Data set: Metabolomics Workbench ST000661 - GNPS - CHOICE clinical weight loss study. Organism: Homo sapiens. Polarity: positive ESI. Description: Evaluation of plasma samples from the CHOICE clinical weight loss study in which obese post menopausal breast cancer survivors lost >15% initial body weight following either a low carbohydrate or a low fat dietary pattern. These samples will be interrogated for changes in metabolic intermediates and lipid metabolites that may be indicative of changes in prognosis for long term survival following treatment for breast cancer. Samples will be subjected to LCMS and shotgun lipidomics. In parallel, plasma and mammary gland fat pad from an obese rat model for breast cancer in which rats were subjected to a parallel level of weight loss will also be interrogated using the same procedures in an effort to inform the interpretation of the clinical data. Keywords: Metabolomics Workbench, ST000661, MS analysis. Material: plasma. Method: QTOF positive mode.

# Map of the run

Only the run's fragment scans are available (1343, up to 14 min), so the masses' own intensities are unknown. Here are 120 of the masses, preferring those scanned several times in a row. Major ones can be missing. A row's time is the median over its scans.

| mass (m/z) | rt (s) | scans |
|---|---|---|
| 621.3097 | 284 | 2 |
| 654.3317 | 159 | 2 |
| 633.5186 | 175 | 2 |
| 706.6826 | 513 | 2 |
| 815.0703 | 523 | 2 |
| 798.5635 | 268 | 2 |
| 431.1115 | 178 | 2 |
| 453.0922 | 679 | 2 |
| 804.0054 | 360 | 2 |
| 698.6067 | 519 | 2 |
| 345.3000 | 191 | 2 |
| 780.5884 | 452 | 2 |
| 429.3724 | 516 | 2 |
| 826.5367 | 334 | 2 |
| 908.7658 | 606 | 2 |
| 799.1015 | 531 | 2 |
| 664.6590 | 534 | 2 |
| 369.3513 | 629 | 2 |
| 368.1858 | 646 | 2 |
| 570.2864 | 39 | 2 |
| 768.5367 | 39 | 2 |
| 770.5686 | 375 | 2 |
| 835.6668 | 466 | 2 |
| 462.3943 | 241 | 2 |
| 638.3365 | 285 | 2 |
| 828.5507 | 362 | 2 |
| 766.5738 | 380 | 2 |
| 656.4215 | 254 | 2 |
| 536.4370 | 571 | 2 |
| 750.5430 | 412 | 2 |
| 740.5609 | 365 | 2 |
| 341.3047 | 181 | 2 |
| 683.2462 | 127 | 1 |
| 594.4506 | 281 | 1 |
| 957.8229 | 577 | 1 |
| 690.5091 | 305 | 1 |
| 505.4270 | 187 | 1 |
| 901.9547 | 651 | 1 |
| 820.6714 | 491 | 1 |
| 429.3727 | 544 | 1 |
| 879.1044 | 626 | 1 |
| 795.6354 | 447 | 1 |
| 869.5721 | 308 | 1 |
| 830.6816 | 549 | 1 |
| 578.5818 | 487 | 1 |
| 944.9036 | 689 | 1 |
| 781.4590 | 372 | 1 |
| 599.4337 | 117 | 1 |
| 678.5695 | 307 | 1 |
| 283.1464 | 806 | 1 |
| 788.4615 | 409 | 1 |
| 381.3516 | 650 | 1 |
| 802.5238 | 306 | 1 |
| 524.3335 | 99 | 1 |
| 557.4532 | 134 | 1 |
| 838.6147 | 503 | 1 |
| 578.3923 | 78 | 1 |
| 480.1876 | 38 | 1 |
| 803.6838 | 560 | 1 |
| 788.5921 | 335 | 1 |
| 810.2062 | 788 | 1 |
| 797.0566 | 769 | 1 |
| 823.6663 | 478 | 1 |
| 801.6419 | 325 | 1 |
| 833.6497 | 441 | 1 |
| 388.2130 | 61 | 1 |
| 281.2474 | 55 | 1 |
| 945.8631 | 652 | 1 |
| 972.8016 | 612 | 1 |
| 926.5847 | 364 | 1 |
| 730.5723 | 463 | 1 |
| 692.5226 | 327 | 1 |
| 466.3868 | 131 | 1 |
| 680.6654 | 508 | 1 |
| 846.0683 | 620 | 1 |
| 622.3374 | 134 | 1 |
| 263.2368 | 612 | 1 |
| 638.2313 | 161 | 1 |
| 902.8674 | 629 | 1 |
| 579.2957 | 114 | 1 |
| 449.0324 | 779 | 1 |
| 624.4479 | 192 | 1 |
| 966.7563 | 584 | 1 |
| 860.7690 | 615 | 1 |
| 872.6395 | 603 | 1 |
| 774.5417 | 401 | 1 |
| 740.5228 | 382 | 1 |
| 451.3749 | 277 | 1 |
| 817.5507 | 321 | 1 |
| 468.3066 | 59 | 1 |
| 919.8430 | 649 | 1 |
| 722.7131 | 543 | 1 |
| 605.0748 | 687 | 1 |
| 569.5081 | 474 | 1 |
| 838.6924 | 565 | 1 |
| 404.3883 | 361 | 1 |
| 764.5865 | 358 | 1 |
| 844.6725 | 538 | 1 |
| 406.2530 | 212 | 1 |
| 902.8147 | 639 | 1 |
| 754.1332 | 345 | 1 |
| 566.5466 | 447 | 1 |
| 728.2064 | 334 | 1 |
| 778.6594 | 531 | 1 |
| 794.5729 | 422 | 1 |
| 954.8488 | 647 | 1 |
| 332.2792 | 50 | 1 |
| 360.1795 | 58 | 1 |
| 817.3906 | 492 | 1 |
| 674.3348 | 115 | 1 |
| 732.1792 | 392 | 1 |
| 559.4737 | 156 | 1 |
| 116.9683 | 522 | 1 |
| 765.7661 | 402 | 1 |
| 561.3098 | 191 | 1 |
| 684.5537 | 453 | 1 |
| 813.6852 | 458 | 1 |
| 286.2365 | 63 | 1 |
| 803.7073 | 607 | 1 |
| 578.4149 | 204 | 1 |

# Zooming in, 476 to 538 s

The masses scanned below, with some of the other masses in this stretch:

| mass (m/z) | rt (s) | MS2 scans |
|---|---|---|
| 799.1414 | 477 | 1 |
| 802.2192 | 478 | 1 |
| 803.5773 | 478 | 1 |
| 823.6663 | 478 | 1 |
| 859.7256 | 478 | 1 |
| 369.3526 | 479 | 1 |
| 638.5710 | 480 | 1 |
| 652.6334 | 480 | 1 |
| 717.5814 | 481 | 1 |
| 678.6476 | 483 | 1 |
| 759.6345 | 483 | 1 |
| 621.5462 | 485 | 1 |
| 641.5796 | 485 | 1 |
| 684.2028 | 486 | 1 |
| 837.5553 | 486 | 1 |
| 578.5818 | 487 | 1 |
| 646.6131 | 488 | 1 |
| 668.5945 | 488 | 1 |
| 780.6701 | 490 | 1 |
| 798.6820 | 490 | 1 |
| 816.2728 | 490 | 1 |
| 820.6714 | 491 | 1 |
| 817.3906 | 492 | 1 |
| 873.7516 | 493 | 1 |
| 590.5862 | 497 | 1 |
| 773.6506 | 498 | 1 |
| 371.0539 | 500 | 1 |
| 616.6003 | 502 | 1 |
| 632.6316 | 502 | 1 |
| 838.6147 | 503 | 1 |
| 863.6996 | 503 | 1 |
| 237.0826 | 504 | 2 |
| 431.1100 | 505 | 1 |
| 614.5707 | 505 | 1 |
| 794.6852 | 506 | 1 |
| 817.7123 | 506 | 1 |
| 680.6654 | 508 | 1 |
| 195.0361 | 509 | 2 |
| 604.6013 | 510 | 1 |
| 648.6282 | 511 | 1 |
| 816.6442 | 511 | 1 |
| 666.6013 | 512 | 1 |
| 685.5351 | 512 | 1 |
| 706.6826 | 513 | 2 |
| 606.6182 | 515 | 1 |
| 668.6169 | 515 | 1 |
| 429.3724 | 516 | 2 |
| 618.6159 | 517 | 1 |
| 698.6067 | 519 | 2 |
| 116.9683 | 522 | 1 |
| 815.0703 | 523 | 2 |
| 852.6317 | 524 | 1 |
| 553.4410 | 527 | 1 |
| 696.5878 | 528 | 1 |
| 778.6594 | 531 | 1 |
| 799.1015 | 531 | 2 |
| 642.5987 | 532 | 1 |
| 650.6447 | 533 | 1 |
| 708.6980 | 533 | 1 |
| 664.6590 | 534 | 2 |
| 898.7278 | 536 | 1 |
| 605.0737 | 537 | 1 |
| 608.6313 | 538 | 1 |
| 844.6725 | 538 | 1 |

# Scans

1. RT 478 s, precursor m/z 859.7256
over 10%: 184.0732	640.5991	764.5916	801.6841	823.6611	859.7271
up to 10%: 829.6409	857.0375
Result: Best ion formula, uncertain: C49H100N2O7P+. A better scan would help confirm this.
Peaks: 184.0732 = C5H15NO4P+ | 801.6841 = C46H94N2O6P+ loss of C3H6O | 859.7271 = C49H100N2O7P+ precursor

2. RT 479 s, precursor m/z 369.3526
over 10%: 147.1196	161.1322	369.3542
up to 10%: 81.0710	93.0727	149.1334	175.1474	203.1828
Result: Ion formula C27H45+; adduct and structure open. A better scan would help confirm this.

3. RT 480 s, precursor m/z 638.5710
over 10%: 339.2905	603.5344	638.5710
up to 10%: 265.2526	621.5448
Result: Fragments are those of a diacylglycerol. Mass fits DG 18:1_18:1, C39H72O5, as [M+NH4]+.
Peaks: 339.2905 = C21H39O3+ | 603.5344 = C39H71O4+ loss of H2O + NH3 | 621.5448 = C39H73O5+ loss of NH3 | 638.5710 = C39H76NO5+ precursor

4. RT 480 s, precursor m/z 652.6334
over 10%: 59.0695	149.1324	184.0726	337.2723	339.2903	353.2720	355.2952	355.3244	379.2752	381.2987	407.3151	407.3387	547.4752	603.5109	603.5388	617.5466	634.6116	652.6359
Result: Likely inorganic or metal-containing ion. A better scan would help confirm this.

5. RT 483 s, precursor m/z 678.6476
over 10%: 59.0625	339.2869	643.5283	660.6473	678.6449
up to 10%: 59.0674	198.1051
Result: Likely inorganic or metal-containing ion. A better scan would help confirm this.

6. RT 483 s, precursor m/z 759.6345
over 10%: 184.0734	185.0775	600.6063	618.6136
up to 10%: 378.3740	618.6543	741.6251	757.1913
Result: Best ion formula, uncertain: C43H88N2O6P+.
Peaks: 184.0734 = C5H15NO4P+ | 600.6063 = C41H78NO+ | 618.6543 = C42H84NO+ loss of CH4NO5P | 741.6251 = C43H86N2O5P+ loss of H2O

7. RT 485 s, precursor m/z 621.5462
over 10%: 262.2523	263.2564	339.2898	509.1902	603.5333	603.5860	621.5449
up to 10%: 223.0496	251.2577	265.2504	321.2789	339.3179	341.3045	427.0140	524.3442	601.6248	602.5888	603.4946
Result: Elutes with scan 3, and together they fit one molecule, C39H72O5, as [M+NH4]+ there and [M+H]+ here. So this ion is probably C39H73O5+.
Peaks: 339.2898 = C21H39O3+ | 341.3045 = C21H41O3+ | 603.5333 = C39H71O4+ loss of H2O | 621.5449 = C39H73O5+ precursor

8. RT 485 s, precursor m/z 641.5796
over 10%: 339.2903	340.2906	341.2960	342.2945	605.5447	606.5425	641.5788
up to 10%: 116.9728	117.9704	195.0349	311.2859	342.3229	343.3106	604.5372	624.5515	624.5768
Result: Best ion formula, uncertain: C41H78NaO3+. This ion alone may not settle the call.

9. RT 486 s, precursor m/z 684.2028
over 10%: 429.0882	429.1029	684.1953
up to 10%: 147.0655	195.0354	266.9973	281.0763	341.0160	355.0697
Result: Likely siloxane background ion.

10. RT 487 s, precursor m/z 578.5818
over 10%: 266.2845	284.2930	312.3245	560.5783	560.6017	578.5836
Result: Ion formula C38H76NO2+; adduct and structure open.
Peaks: 266.2845 = C18H36N+ | 560.5783 = C38H74NO+ loss of H2O | 578.5836 = C38H76NO2+ precursor

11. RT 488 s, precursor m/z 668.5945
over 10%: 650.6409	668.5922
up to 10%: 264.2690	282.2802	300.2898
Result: Ion formula C42H79NNaO3+; adduct and structure open. This ion alone may not settle the call.

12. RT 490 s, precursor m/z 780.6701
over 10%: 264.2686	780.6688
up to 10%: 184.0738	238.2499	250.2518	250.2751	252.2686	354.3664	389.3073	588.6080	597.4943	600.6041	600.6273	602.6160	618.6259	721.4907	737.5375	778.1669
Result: Ion formula C47H90NO7+; adduct and structure open. A better scan would help confirm this.

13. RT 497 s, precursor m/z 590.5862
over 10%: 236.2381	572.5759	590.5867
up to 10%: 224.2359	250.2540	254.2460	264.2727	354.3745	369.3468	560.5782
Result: Ion formula C39H76NO2+; adduct and structure open. Likely class: Sphingolipids.
Peaks: 236.2381 = C16H30N+ | 250.2540 = C17H32N+ | 560.5782 = C38H74NO+ loss of CH2O | 572.5759 = C39H74NO+ loss of H2O | 590.5867 = C39H76NO2+ precursor

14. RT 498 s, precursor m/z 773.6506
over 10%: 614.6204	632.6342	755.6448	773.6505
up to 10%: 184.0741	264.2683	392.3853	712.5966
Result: Ion formula C44H90N2O6P+; adduct and structure open. Likely class: Organic phosphoric acids and derivatives.
Peaks: 184.0741 = C5H15NO4P+ | 264.2683 = C18H34N+ | 632.6342 = C42H82NO2+ loss of C2H8NO4P | 755.6448 = C44H88N2O5P+ loss of H2O | 773.6505 = C44H90N2O6P+ precursor

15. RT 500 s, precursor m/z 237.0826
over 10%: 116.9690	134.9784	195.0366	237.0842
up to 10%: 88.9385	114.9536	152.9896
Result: Likely inorganic or metal-containing ion.

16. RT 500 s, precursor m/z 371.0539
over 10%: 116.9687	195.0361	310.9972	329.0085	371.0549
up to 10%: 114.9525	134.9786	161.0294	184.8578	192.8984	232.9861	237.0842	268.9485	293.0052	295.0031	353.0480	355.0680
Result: Likely metal adduct ion.

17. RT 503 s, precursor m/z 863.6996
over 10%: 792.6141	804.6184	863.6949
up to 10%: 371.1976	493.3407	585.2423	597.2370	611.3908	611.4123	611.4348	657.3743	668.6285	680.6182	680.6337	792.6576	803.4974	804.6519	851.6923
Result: Ion formula C49H97N2NaO6P+; adduct and structure open. A better scan would help confirm this.

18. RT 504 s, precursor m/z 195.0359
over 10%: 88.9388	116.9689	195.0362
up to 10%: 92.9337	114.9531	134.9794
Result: Likely inorganic or metal-containing ion.

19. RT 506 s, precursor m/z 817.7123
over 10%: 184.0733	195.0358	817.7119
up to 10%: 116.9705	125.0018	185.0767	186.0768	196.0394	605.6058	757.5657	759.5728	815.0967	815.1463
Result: [M+H]+ of SM 42:0;O2, C47H97N2O6P (rule-based lipid annotation).
Peaks: 184.0733 = C5H15NO4P+ | 817.7119 = C47H98N2O6P+ precursor

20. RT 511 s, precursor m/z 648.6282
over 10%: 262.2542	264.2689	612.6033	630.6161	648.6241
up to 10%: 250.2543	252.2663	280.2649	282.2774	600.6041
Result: Ion C42H82NO3+, likely [M+H]+ of C42H81NO3; structure open. Likely class: Sphingolipids.
Peaks: 262.2542 = C18H32N+ | 264.2689 = C18H34N+ | 630.6161 = C42H80NO2+ loss of H2O | 648.6241 = C42H82NO3+ precursor

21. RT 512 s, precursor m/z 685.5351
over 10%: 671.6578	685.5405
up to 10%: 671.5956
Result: Ion formula C41H74NaO6+; adduct and structure open. This ion alone may not settle the call.

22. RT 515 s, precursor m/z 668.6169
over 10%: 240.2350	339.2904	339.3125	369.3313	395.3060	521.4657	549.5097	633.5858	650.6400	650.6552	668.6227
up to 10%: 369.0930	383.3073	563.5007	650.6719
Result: Candidate ion formulas, none certain: C41H82NO5+, score 0.36.

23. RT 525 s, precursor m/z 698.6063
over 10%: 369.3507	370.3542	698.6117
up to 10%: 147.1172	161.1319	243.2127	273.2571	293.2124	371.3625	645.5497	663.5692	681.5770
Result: Ion C45H80NO4+, likely [M+NH4]+ of C45H76O4; structure open. Likely class: Steroids and steroid derivatives.
Peaks: 369.3507 = C27H45+ | 663.5692 = C45H75O3+ loss of H2O + NH3 | 698.6117 = C45H80NO4+ precursor

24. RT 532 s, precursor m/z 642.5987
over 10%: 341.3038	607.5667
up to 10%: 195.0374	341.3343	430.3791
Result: Level 3: DG 18:0_18:0 | C39H76O5 | [M+NH4]+.
Peaks: 341.3038 = C21H41O3+ | 607.5667 = C39H75O4+ loss of H2O + NH3

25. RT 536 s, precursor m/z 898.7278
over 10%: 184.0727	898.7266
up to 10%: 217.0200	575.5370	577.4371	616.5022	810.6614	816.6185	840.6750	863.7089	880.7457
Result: Level 3: PC 44:2 | C52H100NO8P | [M+H]+.
Peaks: 184.0727 = C5H15NO4P+ | 575.5370 = C38H71O3+ | 898.7266 = C52H101NO8P+ precursor

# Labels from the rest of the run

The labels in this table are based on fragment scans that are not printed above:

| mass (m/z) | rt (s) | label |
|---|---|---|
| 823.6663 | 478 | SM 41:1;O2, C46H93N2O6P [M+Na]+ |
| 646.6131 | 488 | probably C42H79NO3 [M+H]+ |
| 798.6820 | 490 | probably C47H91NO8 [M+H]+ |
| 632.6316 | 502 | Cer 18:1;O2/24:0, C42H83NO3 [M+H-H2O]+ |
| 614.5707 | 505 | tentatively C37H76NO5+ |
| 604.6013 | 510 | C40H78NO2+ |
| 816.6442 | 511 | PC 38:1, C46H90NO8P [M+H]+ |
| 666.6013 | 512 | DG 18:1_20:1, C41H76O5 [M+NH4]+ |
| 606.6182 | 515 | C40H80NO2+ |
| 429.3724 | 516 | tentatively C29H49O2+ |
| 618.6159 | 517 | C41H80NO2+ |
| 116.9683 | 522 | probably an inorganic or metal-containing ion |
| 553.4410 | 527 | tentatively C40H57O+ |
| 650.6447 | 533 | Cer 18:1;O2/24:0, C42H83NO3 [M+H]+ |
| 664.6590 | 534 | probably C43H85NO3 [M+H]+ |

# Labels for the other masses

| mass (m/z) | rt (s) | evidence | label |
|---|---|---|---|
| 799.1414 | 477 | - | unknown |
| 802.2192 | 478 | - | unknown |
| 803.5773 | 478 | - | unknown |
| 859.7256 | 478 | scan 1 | tentatively C49H100N2O7P+ |
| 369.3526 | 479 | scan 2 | probably C27H45+ |
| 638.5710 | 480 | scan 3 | DG 18:1_18:1, C39H72O5 [M+NH4]+ |
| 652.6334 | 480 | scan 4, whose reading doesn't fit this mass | unknown |
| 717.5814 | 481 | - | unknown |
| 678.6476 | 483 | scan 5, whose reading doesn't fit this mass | unknown |
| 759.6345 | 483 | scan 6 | tentatively C43H88N2O6P+ |
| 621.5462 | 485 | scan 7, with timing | probably [M+H]+ of the molecule that gives 638.5710 (DG 18:1_18:1) |
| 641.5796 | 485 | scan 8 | tentatively C41H78NaO3+ |
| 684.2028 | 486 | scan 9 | probably a siloxane background ion |
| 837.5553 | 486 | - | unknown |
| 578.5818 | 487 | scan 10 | C38H76NO2+ |
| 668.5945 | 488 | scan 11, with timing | probably [M+Na]+ of the molecule that gives 646.6131 (C42H79NO3) |
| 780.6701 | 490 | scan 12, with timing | probably [M+H-H2O]+ of the molecule that gives 798.6820 (C47H91NO8) |
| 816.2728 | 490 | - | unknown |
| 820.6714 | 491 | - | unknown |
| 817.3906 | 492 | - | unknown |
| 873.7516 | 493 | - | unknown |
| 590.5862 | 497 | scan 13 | C39H76NO2+ |
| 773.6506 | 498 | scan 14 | C44H90N2O6P+ |
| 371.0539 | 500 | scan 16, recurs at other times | probably a metal adduct ion (perhaps background, or a peak's tail) |
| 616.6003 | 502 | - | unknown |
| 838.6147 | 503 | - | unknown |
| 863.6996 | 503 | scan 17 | probably C49H97N2NaO6P+ |
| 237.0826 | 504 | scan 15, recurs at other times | probably an inorganic or metal-containing ion (perhaps background, or a peak's tail) |
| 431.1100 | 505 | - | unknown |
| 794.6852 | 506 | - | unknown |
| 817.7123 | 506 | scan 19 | SM 42:0;O2, C47H97N2O6P [M+H]+ |
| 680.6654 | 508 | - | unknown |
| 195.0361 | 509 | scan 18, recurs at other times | probably an inorganic or metal-containing ion (perhaps background, or a peak's tail) |
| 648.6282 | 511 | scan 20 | probably C42H81NO3 [M+H]+ |
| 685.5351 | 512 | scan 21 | probably C41H74NaO6+ |
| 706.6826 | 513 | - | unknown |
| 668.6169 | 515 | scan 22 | unknown |
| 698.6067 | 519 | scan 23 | probably C45H76O4 [M+NH4]+ |
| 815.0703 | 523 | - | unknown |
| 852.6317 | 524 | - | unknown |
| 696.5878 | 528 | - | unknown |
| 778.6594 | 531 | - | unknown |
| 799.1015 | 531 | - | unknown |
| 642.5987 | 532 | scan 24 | DG 18:0_18:0, C39H76O5 [M+NH4]+ |
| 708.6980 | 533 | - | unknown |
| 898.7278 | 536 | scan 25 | PC 44:2, C52H100NO8P [M+H]+ |
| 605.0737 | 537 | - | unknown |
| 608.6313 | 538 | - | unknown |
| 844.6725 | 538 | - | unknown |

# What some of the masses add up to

- At 480 s, 2 masses probably come from one molecule, DG 18:1_18:1 (C39H72O5): 638.5710 [M+NH4]+ and 621.5462 [M+H]+.
- At 488 s, 2 masses probably come from one molecule, C42H79NO3: 646.6131 [M+H]+ and 668.5945 [M+Na]+.
- At 490 s, 2 masses probably come from one molecule, C47H91NO8: 798.6820 [M+H]+ and 780.6701 [M+H-H2O]+.